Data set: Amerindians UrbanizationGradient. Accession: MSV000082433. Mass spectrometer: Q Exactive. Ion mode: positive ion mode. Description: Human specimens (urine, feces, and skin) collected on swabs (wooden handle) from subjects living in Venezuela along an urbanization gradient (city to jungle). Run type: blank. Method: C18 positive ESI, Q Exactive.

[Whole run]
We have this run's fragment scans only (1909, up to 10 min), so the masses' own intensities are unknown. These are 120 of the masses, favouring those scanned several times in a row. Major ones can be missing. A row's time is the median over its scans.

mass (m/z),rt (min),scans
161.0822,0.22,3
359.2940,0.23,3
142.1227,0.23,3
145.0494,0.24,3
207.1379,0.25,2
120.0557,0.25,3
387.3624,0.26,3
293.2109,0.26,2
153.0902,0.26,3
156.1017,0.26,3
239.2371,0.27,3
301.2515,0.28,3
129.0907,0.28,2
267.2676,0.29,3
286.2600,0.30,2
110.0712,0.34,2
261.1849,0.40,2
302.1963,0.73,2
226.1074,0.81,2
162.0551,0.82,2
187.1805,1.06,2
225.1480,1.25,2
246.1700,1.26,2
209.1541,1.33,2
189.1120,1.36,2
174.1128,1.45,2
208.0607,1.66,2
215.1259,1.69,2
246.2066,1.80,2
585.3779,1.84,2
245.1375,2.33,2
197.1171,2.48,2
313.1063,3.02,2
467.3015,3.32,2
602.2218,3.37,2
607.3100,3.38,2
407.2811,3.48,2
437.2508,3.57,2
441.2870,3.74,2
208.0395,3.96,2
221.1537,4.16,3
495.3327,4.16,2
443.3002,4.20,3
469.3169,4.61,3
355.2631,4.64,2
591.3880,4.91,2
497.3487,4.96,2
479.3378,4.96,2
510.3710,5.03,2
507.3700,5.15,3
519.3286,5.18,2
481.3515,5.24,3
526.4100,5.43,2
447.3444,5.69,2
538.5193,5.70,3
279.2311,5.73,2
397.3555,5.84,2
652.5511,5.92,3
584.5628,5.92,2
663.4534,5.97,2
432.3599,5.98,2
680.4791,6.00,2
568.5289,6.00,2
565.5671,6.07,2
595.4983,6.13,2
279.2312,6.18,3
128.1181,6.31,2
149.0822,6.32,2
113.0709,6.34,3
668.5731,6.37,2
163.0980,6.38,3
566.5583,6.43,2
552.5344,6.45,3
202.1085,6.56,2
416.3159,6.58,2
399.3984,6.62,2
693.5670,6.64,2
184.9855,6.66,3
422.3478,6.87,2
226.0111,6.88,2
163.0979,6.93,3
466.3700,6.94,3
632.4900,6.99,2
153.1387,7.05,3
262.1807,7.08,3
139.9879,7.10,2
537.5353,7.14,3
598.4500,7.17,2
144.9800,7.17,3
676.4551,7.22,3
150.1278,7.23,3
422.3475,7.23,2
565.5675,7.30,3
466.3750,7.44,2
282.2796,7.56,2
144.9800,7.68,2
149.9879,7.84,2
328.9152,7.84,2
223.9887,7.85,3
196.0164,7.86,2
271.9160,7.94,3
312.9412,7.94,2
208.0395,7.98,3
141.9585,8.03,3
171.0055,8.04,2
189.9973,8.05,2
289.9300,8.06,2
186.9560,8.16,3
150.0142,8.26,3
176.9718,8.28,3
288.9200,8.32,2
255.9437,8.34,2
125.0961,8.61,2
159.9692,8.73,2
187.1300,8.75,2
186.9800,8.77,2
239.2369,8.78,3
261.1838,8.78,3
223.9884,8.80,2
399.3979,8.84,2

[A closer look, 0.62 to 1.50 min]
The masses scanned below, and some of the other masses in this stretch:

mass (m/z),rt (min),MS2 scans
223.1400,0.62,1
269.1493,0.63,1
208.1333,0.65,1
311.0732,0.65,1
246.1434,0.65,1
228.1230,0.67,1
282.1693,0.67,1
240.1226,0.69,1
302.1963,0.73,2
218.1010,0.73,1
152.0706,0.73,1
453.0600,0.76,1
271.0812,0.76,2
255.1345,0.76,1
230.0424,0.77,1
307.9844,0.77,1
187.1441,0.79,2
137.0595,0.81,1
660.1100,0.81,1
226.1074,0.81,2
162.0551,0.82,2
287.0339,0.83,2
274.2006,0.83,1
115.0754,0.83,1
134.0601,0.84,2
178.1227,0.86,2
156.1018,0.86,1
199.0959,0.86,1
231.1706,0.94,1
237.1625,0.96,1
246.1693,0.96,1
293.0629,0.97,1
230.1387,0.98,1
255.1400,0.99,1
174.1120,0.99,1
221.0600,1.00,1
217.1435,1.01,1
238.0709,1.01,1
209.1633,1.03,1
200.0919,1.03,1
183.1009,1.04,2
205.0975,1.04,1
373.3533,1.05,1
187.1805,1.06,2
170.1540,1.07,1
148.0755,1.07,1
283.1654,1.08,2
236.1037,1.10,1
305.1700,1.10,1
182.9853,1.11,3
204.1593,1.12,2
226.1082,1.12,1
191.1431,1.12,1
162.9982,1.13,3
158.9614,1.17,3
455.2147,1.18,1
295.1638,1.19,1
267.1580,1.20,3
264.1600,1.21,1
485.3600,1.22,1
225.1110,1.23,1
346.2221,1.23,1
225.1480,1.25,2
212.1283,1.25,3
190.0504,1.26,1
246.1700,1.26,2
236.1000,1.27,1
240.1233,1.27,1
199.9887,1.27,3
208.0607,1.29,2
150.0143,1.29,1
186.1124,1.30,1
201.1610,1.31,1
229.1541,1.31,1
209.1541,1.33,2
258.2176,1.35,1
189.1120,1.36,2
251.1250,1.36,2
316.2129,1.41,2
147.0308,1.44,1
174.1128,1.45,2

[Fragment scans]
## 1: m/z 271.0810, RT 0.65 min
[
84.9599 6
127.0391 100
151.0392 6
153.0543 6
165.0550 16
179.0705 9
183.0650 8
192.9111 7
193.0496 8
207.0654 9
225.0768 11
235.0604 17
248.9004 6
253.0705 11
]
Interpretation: Composition C12H15O7+; not identified further. (p = 0.98).
Peak assignments:
  127.0391: C6H7O3+
  151.0392: C8H7O3+
  153.0543: C8H9O3+
  165.0550: C9H9O3+
  179.0705: C10H11O3+ (C2H4O4 lost)
  183.0650: C9H11O4+ (C3H4O3 lost)
  193.0496: C10H9O4+ (C2H6O3 lost)
  207.0654: C11H11O4+ (CH2O2 + H2O lost)
  225.0768: C11H13O5+ (CH2O2 lost)
  235.0604: C12H11O5+ (2 H2O lost)
  253.0705: C12H13O6+ (H2O lost)

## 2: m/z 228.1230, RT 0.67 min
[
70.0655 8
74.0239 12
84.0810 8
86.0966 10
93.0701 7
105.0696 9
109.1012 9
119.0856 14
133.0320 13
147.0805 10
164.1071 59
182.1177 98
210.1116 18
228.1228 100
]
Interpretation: Likely formula C11H17NO4 ([M+H]+, ion C11H18NO4+). (p = 0.93). Likely class: Carboxylic acids and derivatives.
Peak assignments:
  70.0655: C4H8N+
  74.0239: C2H4NO2+
  84.0810: C5H10N+
  86.0966: C5H12N+
  93.0701: C7H9+
  105.0696: C8H9+
  109.1012: C8H13+
  119.0856: C9H11+
  147.0805: C10H11O+
  164.1071: C10H14NO+ (CH2O2 + H2O lost)
  182.1177: C10H16NO2+ (CH2O2 lost)
  210.1116: C11H16NO3+ (H2O lost)
  228.1228: C11H18NO4+ precursor

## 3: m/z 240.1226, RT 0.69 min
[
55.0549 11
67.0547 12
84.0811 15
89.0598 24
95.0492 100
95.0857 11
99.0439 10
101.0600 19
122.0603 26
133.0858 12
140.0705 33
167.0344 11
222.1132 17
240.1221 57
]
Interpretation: Ion formula probably C12H18NO4+. (p = 0.69).
Peak assignments:
  55.0549: C4H7+
  67.0547: C5H7+
  84.0811: C5H10N+
  89.0598: C4H9O2+
  95.0492: C6H7O+
  95.0857: C7H11+
  99.0439: C5H7O2+
  101.0600: C5H9O2+
  122.0603: C7H8NO+
  133.0858: C6H13O3+
  140.0705: C7H10NO2+
  167.0344: C8H7O4+ (C4H11N lost)
  222.1132: C12H16NO3+ (H2O lost)
  240.1221: C12H18NO4+ precursor

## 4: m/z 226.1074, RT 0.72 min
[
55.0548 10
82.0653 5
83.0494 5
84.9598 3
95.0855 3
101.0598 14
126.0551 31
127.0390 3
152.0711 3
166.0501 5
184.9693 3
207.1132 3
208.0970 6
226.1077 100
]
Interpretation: Likely formula C11H15NO4 ([M+H]+, ion C11H16NO4+). (p = 0.88).
Structure candidates for C11H15NO4 [M+H]+, most likely first:
  0.17 5-(3-hydroxy-2-methyl-4-oxo-1-pyridinyl)pentanoic acid, Cc1c(O)c(=O)ccn1CCCCC(=O)O
  0.06 Cc1cc(O)cc(=O)n1CCCCC(=O)O (in silico)
  0.77 other
Peak assignments:
  55.0548: C4H7+
  82.0653: C5H8N+
  83.0494: C5H7O+
  95.0855: C7H11+
  101.0598: C5H9O2+
  126.0551: C6H8NO2+
  127.0390: C6H7O3+ (C5H9NO lost)
  152.0711: C8H10NO2+ (C3H6O2 lost)
  166.0501: C8H8NO3+ (C3H8O lost)
  208.0970: C11H14NO3+ (H2O lost)
  226.1077: C11H16NO4+ precursor

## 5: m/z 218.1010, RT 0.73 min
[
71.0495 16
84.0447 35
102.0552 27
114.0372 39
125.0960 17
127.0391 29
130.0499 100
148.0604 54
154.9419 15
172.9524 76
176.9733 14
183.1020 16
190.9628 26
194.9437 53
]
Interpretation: Likely formula C9H15NO5 ([M+H]+, ion C9H16NO5+). (p = 0.95). Likely class: Carboxylic acids and derivatives.
Peak assignments:
  71.0495: C4H7O+
  84.0447: C4H6NO+
  102.0552: C4H8NO2+
  125.0960: C8H13O+ (CH3NO4 lost)
  127.0391: C6H7O3+ (C3H9NO2 lost)
  130.0499: C5H8NO3+ (C4H8O2 lost)
  148.0604: C5H10NO4+ (C4H6O lost)

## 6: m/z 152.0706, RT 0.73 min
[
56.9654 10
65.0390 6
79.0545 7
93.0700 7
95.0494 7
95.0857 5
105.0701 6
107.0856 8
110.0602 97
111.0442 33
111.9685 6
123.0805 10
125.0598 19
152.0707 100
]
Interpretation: Composition C8H10NO2+; not identified further. (p = 1.00).
Peak assignments:
  65.0390: C5H5+ (C3H5NO2 lost)
  79.0545: C6H7+ (C2H3NO2 lost)
  93.0700: C7H9+ (CHNO2 lost)
  95.0494: C6H7O+ (C2H3NO lost)
  110.0602: C6H8NO+ (C2H2O lost)
  111.0442: C6H7O2+ (C2H3N lost)
  125.0598: C7H9O2+ (HCN lost)
  152.0707: C8H10NO2+ precursor

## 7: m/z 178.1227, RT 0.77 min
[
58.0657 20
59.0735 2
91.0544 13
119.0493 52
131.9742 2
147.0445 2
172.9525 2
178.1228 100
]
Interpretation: Composition C11H16NO+; not identified further. (p = 1.00). Likely class: Benzene and substituted derivatives.
Structure candidates for C11H16NO [M]+, most likely first:
  0.31 (3-formylphenyl)methyl-trimethylazanium, C[N+](C)(C)Cc1cccc(C=O)c1
  0.27 (2-formylphenyl)methyl-trimethylazanium, C[N+](C)(C)Cc1ccccc1C=O
  0.16 trimethyl(phenacyl)azanium, C[N+](C)(C)CC(=O)c1ccccc1
  0.04 (4-formylphenyl)methyl-trimethylazanium, C[N+](C)(C)Cc1ccc(C=O)cc1
  0.22 other
Peak assignments:
  58.0657: C3H8N+
  91.0544: C7H7+ (C4H9NO lost)
  119.0493: C8H7O+ (C3H9N lost)
  178.1228: C11H16NO+ precursor

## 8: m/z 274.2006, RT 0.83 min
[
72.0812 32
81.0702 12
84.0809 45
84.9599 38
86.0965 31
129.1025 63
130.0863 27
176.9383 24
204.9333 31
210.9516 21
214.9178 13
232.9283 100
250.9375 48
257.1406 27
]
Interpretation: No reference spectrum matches. No confident formula. Small ions: 86.0965 C5H12N+, 84.0809 C5H10N+, 81.0702 C6H9+, 72.0812 C4H10N+. Often a marker: 86.0965 (leucine or isoleucine immonium), 84.0809 (lysine or pipecolate immonium); isomers are possible.

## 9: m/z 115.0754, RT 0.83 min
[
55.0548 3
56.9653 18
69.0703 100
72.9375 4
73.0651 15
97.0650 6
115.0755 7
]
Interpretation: Likely formula C6H10O2 ([M+H]+, ion C6H11O2+). (p = 0.96). Likely class: Lactones.
Structure candidates for C6H10O2 [M+H]+, most likely first:
  0.27 Caprolactone, O=C1CCCCCO1
  0.05 5-Hexanolide, CC1CCCC(=O)O1
  0.04 Gamma-Caprolactone, CCC1CCC(=O)O1
  0.64 other
Peak assignments:
  69.0703: C5H9+ (CH2O2 lost)
  73.0651: C4H9O+ (C2H2O lost)
  97.0650: C6H9O+ (H2O lost)
  115.0755: C6H11O2+ precursor

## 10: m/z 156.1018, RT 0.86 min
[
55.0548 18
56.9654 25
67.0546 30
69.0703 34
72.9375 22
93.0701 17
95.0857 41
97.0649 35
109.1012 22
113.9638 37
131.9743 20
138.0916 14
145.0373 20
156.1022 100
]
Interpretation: Composition C8H14NO2+; not identified further. (p = 0.92).
Peak assignments:
  55.0548: C4H7+
  67.0546: C5H7+ (C3H7NO2 lost)
  69.0703: C5H9+ (C3H5NO2 lost)
  93.0701: C7H9+ (CH5NO2 lost)
  95.0857: C7H11+ (CH3NO2 lost)
  97.0649: C6H9O+ (C2H5NO lost)
  138.0916: C8H12NO+ (H2O lost)
  156.1022: C8H14NO2+ precursor

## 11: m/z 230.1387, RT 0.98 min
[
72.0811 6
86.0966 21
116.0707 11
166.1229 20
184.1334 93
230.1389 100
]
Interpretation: Likely formula C11H19NO4 ([M+H]+, ion C11H20NO4+). (p = 0.97). Likely class: Carboxylic acids and derivatives.
Structure candidates for C11H19NO4 [M+H]+, most likely first:
  0.48 1-(5-carboxypentyl)pyrrolidine-2-carboxylic acid, O=C(O)CCCCCN1CCCC1C(=O)O
  0.04 CC(C)CC(C(=O)O)N1CCCC1C(=O)O
  0.48 other
Peak assignments:
  72.0811: C4H10N+
  86.0966: C5H12N+
  116.0707: C5H10NO2+
  166.1229: C10H16NO+ (CH2O2 + H2O lost)
  184.1334: C10H18NO2+ (CH2O2 lost)
  230.1389: C11H20NO4+ precursor

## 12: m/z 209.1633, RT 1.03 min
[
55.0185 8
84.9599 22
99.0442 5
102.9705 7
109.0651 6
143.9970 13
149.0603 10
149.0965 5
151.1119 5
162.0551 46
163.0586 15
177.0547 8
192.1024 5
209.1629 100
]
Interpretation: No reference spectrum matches. No confident formula. Small ions: 149.0965 C10H13O+, 109.0651 C7H9O+.

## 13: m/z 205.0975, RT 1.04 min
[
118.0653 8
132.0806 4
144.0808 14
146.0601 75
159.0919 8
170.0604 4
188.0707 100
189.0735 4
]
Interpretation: Putatively Tryptophan (C11H12N2O2, [M+H]+): NC(Cc1c[nH]c2ccccc12)C(=O)O The isomer O=C(O)CNCc1c[nH]c2ccccc12 fits about as well.
Peak assignments:
  118.0653: C8H8N+ (C3H5NO2 lost)
  132.0806: C9H10N+ (C2H3NO2 lost)
  144.0808: C10H10N+ (CH3NO2 lost)
  146.0601: C9H8NO+ (C2H5NO lost)
  159.0919: C10H11N2+ (CH2O2 lost)
  170.0604: C11H8NO+ (H2O + NH3 lost)
  188.0707: C11H10NO2+ (NH3 lost)

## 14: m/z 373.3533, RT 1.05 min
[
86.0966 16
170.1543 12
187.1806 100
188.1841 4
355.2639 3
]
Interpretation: Composition C20H45N4O2+; not identified further. (p = 0.99).
Peak assignments:
  86.0966: C5H12N+
  170.1543: C10H20NO+
  187.1806: C10H23N2O+

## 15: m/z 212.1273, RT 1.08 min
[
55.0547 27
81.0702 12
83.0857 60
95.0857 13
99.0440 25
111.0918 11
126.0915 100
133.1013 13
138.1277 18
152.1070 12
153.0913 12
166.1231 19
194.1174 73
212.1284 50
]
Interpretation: Composition C11H18NO3+; not identified further. (p = 1.00).
Peak assignments:
  55.0547: C4H7+
  81.0702: C6H9+
  83.0857: C6H11+
  95.0857: C7H11+
  99.0440: C5H7O2+
  126.0915: C7H12NO+ (C4H6O2 lost)
  133.1013: C10H13+ (CH5NO3 lost)
  138.1277: C9H16N+ (C2H2O3 lost)
  152.1070: C9H14NO+ (C2H4O2 lost)
  153.0913: C9H13O2+ (C2H5NO lost)
  166.1231: C10H16NO+ (CH2O2 lost)
  194.1174: C11H16NO2+ (H2O lost)
  212.1284: C11H18NO3+ precursor

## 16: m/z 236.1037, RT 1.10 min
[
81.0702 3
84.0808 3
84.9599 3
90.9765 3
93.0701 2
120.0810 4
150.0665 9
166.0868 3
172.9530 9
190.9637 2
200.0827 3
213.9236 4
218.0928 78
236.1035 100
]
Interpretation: Likely formula C11H13N3O3 ([M+H]+, ion C11H14N3O3+). (p = 0.93). Likely class: Carboxylic acids and derivatives.
Structure candidates for C11H13N3O3 [M+H]+, most likely first:
  0.49 4-[(2-oxo-1,3-dihydrobenzimidazol-5-yl)amino]butanoic acid, O=C(O)CCCNc1ccc2[nH]c(=O)[nH]c2c1
  0.51 other
Peak assignments:
  120.0810: C8H10N+
  150.0665: C7H8N3O+ (C4H6O2 lost)
  200.0827: C11H10N3O+ (2 H2O lost)
  218.0928: C11H12N3O2+ (H2O lost)
  236.1035: C11H14N3O3+ precursor

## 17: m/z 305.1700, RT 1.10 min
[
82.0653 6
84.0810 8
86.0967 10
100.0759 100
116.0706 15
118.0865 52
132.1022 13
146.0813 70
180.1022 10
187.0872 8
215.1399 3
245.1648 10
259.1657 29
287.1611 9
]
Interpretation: Likely formula C13H24N2O6 ([M+H]+, ion C13H25N2O6+). (p = 0.96). Likely class: Carboxylic acids and derivatives.
Structure candidates for C13H24N2O6 [M+H]+, most likely first:
  0.05 CCC(C)C(NC(=O)C(NC(C)C(=O)O)C(C)O)C(=O)O (in silico)
  0.05 CCC(C)C(NC(=O)C(C)NC(C(=O)O)C(C)O)C(=O)O (in silico)
  0.90 other
Peak assignments:
  82.0653: C5H8N+
  84.0810: C5H10N+
  86.0967: C5H12N+
  100.0759: C5H10NO+
  116.0706: C5H10NO2+
  118.0865: C5H12NO2+
  132.1022: C6H14NO2+
  146.0813: C6H12NO3+
  180.1022: C10H14NO2+
  187.0872: C11H11N2O+
  259.1657: C12H23N2O4+ (CH2O2 lost)
  287.1611: C13H23N2O5+ (H2O lost)

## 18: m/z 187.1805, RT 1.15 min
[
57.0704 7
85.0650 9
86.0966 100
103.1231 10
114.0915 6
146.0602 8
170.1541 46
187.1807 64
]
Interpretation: Likely formula C10H22N2O ([M+H]+, ion C10H23N2O+). (p = 0.99).
Structure candidates for C10H22N2O [M+H]+, most likely first:
  0.06 C5:0 Cadaverine, CCCCC(=O)NCCCCCN (in silico)
  0.05 N-(5-aminopentyl)-3-methylbutanamide, CC(C)CC(=O)NCCCCCN (in silico)
  0.89 other
Peak assignments:
  57.0704: C4H9+
  85.0650: C5H9O+
  86.0966: C5H12N+
  103.1231: C5H15N2+ (C5H8O lost)
  114.0915: C6H12NO+ (C4H11N lost)
  170.1541: C10H20NO+ (NH3 lost)
  187.1807: C10H23N2O+ precursor

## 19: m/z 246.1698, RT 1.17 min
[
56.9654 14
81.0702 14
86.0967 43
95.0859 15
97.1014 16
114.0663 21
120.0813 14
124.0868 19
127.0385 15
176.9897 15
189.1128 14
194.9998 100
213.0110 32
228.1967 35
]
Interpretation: Ion formula probably C12H24NO4+. A better scan would help confirm this.

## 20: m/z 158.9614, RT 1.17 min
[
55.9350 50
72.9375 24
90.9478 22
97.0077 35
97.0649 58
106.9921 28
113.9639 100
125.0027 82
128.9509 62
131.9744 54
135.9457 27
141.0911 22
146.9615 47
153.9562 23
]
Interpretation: Reads as salt cluster ion. (p = 0.97)

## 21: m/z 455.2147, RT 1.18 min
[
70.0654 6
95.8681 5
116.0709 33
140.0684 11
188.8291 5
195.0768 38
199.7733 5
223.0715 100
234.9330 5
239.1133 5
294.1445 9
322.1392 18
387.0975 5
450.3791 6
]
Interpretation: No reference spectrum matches. No confident formula. Small ions: 116.0709 C5H10NO2+, 70.0654 C4H8N+.

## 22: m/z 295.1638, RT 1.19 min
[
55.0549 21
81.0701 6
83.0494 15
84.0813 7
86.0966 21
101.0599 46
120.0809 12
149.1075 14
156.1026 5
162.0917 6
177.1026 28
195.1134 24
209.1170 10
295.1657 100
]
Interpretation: Ion formula probably C15H23N2O4+. A better scan would help confirm this. (p = 0.71).
Structure candidates for C15H22N2O4 [M+H]+, most likely first:
  0.11 H-Leu-Tyr-OH, CC(C)CC(N)C(=O)NC(Cc1ccc(O)cc1)C(=O)O
  0.06 Ile-Tyr, CCC(C)C(N)C(=O)NC(Cc1ccc(O)cc1)C(=O)O
  0.83 other
Peak assignments:
  55.0549: C4H7+
  81.0701: C6H9+
  83.0494: C5H7O+
  84.0813: C5H10N+
  86.0966: C5H12N+
  101.0599: C5H9O2+
  120.0809: C8H10N+
  149.1075: C9H13N2+
  156.1026: C8H14NO2+
  162.0917: C10H12NO+
  177.1026: C10H13N2O+
  195.1134: C10H15N2O2+
  209.1170: C12H17O3+ (C3H6N2O lost)
  295.1657: C15H23N2O4+ precursor

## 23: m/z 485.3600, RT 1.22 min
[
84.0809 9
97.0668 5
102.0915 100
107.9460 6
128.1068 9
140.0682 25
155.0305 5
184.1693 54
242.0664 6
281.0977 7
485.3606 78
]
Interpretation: Likely formula C26H48N2O6 ([M+H]+, ion C26H49N2O6+). (p = 0.91).
Structure candidates for C26H48N2O6 [M+H]+, most likely first:
  0.49 CC1(C)CC(OC(=O)CCC(=O)OC2CC(C)(C)N(CCO)C(C)(C)C2)CC(C)(C)N1CCO
  0.05 CCON1C(C)(C)CC(OC(=O)CCC(=O)OC2CC(C)(C)N(OCC)C(C)(C)C2)CC1(C)C
  0.46 other
Peak assignments:
  84.0809: C5H10N+
  102.0915: C5H12NO+
  128.1068: C7H14NO+
  155.0305: C2H7N2O6+
  184.1693: C11H22NO+
  242.0664: C10H12NO6+
  485.3606: C26H49N2O6+ precursor

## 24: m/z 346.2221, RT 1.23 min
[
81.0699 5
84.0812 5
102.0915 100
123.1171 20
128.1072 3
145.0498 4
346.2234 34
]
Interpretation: Likely formula C17H31NO6 ([M+H]+, ion C17H32NO6+). (p = 0.99).
Structure candidates for C17H31NO6 [M+H]+, most likely first:
  0.16 CC1(C)CC(OC(=O)CCC(=O)OCCO)CC(C)(C)N1CCO (in silico)
  0.05 CC1(C)CC(OCCOC(=O)CCC(=O)O)CC(C)(C)N1CCO (in silico)
  0.79 other
Peak assignments:
  81.0699: C6H9+
  84.0812: C5H10N+
  102.0915: C5H12NO+
  123.1171: C9H15+
  346.2234: C17H32NO6+ precursor

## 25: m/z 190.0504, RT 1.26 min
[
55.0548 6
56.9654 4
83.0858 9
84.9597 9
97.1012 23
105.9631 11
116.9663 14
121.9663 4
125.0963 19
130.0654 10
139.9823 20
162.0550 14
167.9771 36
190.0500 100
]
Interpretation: Composition C10H8NO3+; not identified further. A better scan would help confirm this. Much of the strong signal is not assigned to this ion.

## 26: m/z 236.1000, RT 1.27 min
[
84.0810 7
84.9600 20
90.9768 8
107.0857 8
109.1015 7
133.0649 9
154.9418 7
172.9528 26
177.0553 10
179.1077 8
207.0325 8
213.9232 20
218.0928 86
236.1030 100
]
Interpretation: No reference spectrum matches. No confident formula. Small ions: 84.0810 C5H10N+.

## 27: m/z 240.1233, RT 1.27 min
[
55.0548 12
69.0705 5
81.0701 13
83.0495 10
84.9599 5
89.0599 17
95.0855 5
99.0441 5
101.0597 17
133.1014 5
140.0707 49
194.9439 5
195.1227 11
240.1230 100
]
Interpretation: Ion formula probably C12H18NO4+. (p = 0.55).
Peak assignments:
  55.0548: C4H7+
  69.0705: C5H9+
  81.0701: C6H9+
  83.0495: C5H7O+
  89.0599: C4H9O2+
  95.0855: C7H11+
  99.0441: C5H7O2+
  101.0597: C5H9O2+
  133.1014: C10H13+
  140.0707: C7H10NO2+
  240.1230: C12H18NO4+ precursor

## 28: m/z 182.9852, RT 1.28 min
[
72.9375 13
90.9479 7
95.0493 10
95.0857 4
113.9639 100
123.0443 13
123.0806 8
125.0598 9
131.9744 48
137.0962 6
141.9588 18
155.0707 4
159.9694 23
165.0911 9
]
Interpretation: Probably not a sample metabolite as such: iron adduct ion, FeC5H7N2O2+. A better scan would help confirm this. (p = 0.92)

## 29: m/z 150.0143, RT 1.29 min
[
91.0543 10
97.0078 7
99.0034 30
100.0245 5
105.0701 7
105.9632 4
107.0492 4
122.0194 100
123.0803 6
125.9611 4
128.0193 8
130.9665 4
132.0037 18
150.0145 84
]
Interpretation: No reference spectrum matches. No confident formula. Neutral losses: H2O to 132.0037, CO to 122.0194.

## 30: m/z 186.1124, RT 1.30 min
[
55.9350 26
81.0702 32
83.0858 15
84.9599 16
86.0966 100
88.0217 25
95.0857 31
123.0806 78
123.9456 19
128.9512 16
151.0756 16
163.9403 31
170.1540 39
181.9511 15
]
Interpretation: Composition C9H16NO3+; not identified further. (p = 0.99).
Peak assignments:
  81.0702: C6H9+
  83.0858: C6H11+
  95.0857: C7H11+ (C2H5NO3 lost)
  123.0806: C8H11O+ (CH5NO2 lost)
  151.0756: C9H11O2+ (H2O + NH3 lost)

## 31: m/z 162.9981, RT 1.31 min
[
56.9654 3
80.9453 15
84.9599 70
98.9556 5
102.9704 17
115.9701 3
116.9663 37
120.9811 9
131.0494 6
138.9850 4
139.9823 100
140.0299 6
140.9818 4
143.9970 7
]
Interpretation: Reads as inorganic or metal-containing ion. A better scan would help confirm this. (p = 0.78)

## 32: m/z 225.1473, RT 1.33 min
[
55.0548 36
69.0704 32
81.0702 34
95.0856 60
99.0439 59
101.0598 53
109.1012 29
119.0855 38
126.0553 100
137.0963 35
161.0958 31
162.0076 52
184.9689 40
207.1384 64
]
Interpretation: Likely formula C13H20O3 ([M+H]+, ion C13H21O3+). A better scan would help confirm this. (p = 0.76).
Peak assignments:
  55.0548: C4H7+
  69.0704: C5H9+
  81.0702: C6H9+
  95.0856: C7H11+
  99.0439: C5H7O2+
  101.0598: C5H9O2+
  109.1012: C8H13+
  119.0855: C9H11+
  137.0963: C9H13O+ (C4H8O2 lost)
  161.0958: C11H13O+
  207.1384: C13H19O2+ (H2O lost)

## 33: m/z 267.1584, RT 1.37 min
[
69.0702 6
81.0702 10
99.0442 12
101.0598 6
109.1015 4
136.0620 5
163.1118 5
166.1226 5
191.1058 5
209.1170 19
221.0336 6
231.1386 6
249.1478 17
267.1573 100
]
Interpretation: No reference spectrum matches. No confident formula. Neutral losses: H2O to 249.1478, 2 H2O to 231.1386. Small ions: 109.1015 C8H13+, 81.0702 C6H9+, 69.0702 C5H9+.

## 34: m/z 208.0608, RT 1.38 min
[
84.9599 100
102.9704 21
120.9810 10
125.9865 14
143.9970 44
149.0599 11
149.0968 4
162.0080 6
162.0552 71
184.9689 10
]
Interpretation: Probably not a sample metabolite as such: calcium adduct ion, CaC4H14N3O4+. (p = 0.60)

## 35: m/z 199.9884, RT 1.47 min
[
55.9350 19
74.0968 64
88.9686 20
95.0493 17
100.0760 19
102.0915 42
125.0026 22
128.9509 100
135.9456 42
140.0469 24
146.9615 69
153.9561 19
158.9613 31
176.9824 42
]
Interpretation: Reads as inorganic or metal-containing ion. (p = 0.80)

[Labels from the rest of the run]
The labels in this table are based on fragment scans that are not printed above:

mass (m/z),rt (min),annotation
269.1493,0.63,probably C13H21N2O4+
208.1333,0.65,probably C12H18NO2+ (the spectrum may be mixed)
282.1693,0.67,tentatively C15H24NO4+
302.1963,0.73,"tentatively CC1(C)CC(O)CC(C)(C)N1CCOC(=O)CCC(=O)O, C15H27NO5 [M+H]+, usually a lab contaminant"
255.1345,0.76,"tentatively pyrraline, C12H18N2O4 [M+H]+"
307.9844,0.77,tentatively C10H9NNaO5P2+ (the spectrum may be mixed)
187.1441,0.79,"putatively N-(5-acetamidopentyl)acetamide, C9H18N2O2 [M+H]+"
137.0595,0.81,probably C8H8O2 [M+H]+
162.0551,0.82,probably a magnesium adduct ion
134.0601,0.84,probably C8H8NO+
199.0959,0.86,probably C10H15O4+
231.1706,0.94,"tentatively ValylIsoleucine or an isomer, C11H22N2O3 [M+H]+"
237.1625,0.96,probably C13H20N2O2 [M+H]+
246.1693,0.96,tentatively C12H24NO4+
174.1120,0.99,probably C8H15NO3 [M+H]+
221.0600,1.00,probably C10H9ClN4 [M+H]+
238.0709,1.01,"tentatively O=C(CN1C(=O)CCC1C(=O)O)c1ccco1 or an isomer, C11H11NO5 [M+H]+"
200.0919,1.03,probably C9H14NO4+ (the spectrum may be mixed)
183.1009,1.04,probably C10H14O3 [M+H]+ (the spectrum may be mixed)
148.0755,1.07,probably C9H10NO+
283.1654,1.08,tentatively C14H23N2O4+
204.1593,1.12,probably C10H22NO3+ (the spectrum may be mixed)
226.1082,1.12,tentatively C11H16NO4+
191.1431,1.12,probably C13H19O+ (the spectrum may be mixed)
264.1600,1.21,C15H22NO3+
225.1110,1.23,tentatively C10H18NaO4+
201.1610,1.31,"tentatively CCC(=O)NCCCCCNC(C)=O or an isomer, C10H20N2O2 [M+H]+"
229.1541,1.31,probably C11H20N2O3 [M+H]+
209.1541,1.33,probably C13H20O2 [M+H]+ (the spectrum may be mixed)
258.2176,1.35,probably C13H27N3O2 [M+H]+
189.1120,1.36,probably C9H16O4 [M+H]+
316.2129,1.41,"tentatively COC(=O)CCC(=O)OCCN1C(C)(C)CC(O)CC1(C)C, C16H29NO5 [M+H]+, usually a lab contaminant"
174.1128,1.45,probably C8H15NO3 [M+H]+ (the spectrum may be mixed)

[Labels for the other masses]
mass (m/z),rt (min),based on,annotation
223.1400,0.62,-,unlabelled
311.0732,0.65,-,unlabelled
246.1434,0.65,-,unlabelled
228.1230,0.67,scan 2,probably C11H17NO4 [M+H]+
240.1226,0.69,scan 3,tentatively C12H18NO4+
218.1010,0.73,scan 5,probably C9H15NO5 [M+H]+
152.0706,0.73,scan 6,C8H10NO2+
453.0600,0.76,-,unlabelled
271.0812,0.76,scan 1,C12H15O7+
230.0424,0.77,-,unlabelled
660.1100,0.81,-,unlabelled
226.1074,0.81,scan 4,probably C11H15NO4 [M+H]+
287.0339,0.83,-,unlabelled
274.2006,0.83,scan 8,unlabelled
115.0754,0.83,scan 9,probably C6H10O2 [M+H]+
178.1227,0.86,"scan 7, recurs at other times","C11H16NO+ (perhaps background, or a peak's tail)"
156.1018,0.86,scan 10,C8H14NO2+
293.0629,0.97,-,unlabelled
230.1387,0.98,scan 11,probably C11H19NO4 [M+H]+
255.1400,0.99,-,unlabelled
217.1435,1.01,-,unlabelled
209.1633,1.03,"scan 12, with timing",probably [M+Na]+ of the molecule that gives 187.1805 (C10H22N2O)
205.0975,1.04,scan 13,"putatively Tryptophan or an isomer, C11H12N2O2 [M+H]+"
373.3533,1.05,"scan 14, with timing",probably [2M+H]+ of the molecule that gives 187.1805 (C10H22N2O)
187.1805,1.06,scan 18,probably C10H22N2O [M+H]+
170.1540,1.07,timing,probably [M+H-NH3]+ of the molecule that gives 187.1805 (C10H22N2O)
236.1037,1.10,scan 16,probably C11H13N3O3 [M+H]+
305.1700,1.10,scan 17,probably C13H24N2O6 [M+H]+
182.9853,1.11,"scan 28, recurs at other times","probably an iron adduct ion (perhaps background, or a peak's tail)"
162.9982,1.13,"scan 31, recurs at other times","probably an inorganic or metal-containing ion (perhaps background, or a peak's tail)"
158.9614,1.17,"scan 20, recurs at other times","probably a salt cluster ion (perhaps background, or a peak's tail)"
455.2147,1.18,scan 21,unlabelled
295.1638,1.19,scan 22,tentatively C15H23N2O4+
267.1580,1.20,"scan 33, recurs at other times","unlabelled (perhaps background, or a peak's tail)"
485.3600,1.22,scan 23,probably C26H48N2O6 [M+H]+
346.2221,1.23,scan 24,probably C17H31NO6 [M+H]+
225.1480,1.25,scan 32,probably C13H20O3 [M+H]+
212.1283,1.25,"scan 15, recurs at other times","C11H18NO3+ (perhaps background, or a peak's tail)"
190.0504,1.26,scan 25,probably C10H8NO3+ (the spectrum may be mixed)
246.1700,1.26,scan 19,tentatively C12H24NO4+
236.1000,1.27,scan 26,unlabelled
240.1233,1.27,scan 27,tentatively C12H18NO4+
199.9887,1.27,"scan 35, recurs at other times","probably an inorganic or metal-containing ion (perhaps background, or a peak's tail)"
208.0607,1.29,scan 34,probably a calcium adduct ion
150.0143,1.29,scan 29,unlabelled
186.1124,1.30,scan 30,C9H16NO3+
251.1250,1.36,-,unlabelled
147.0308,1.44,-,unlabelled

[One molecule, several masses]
- At 1.06 min, 4 masses probably come from one molecule, C10H22N2O: 187.1805 [M+H]+, 209.1633 [M+Na]+, 373.3533 [2M+H]+ and 170.1540 [M+H-NH3]+.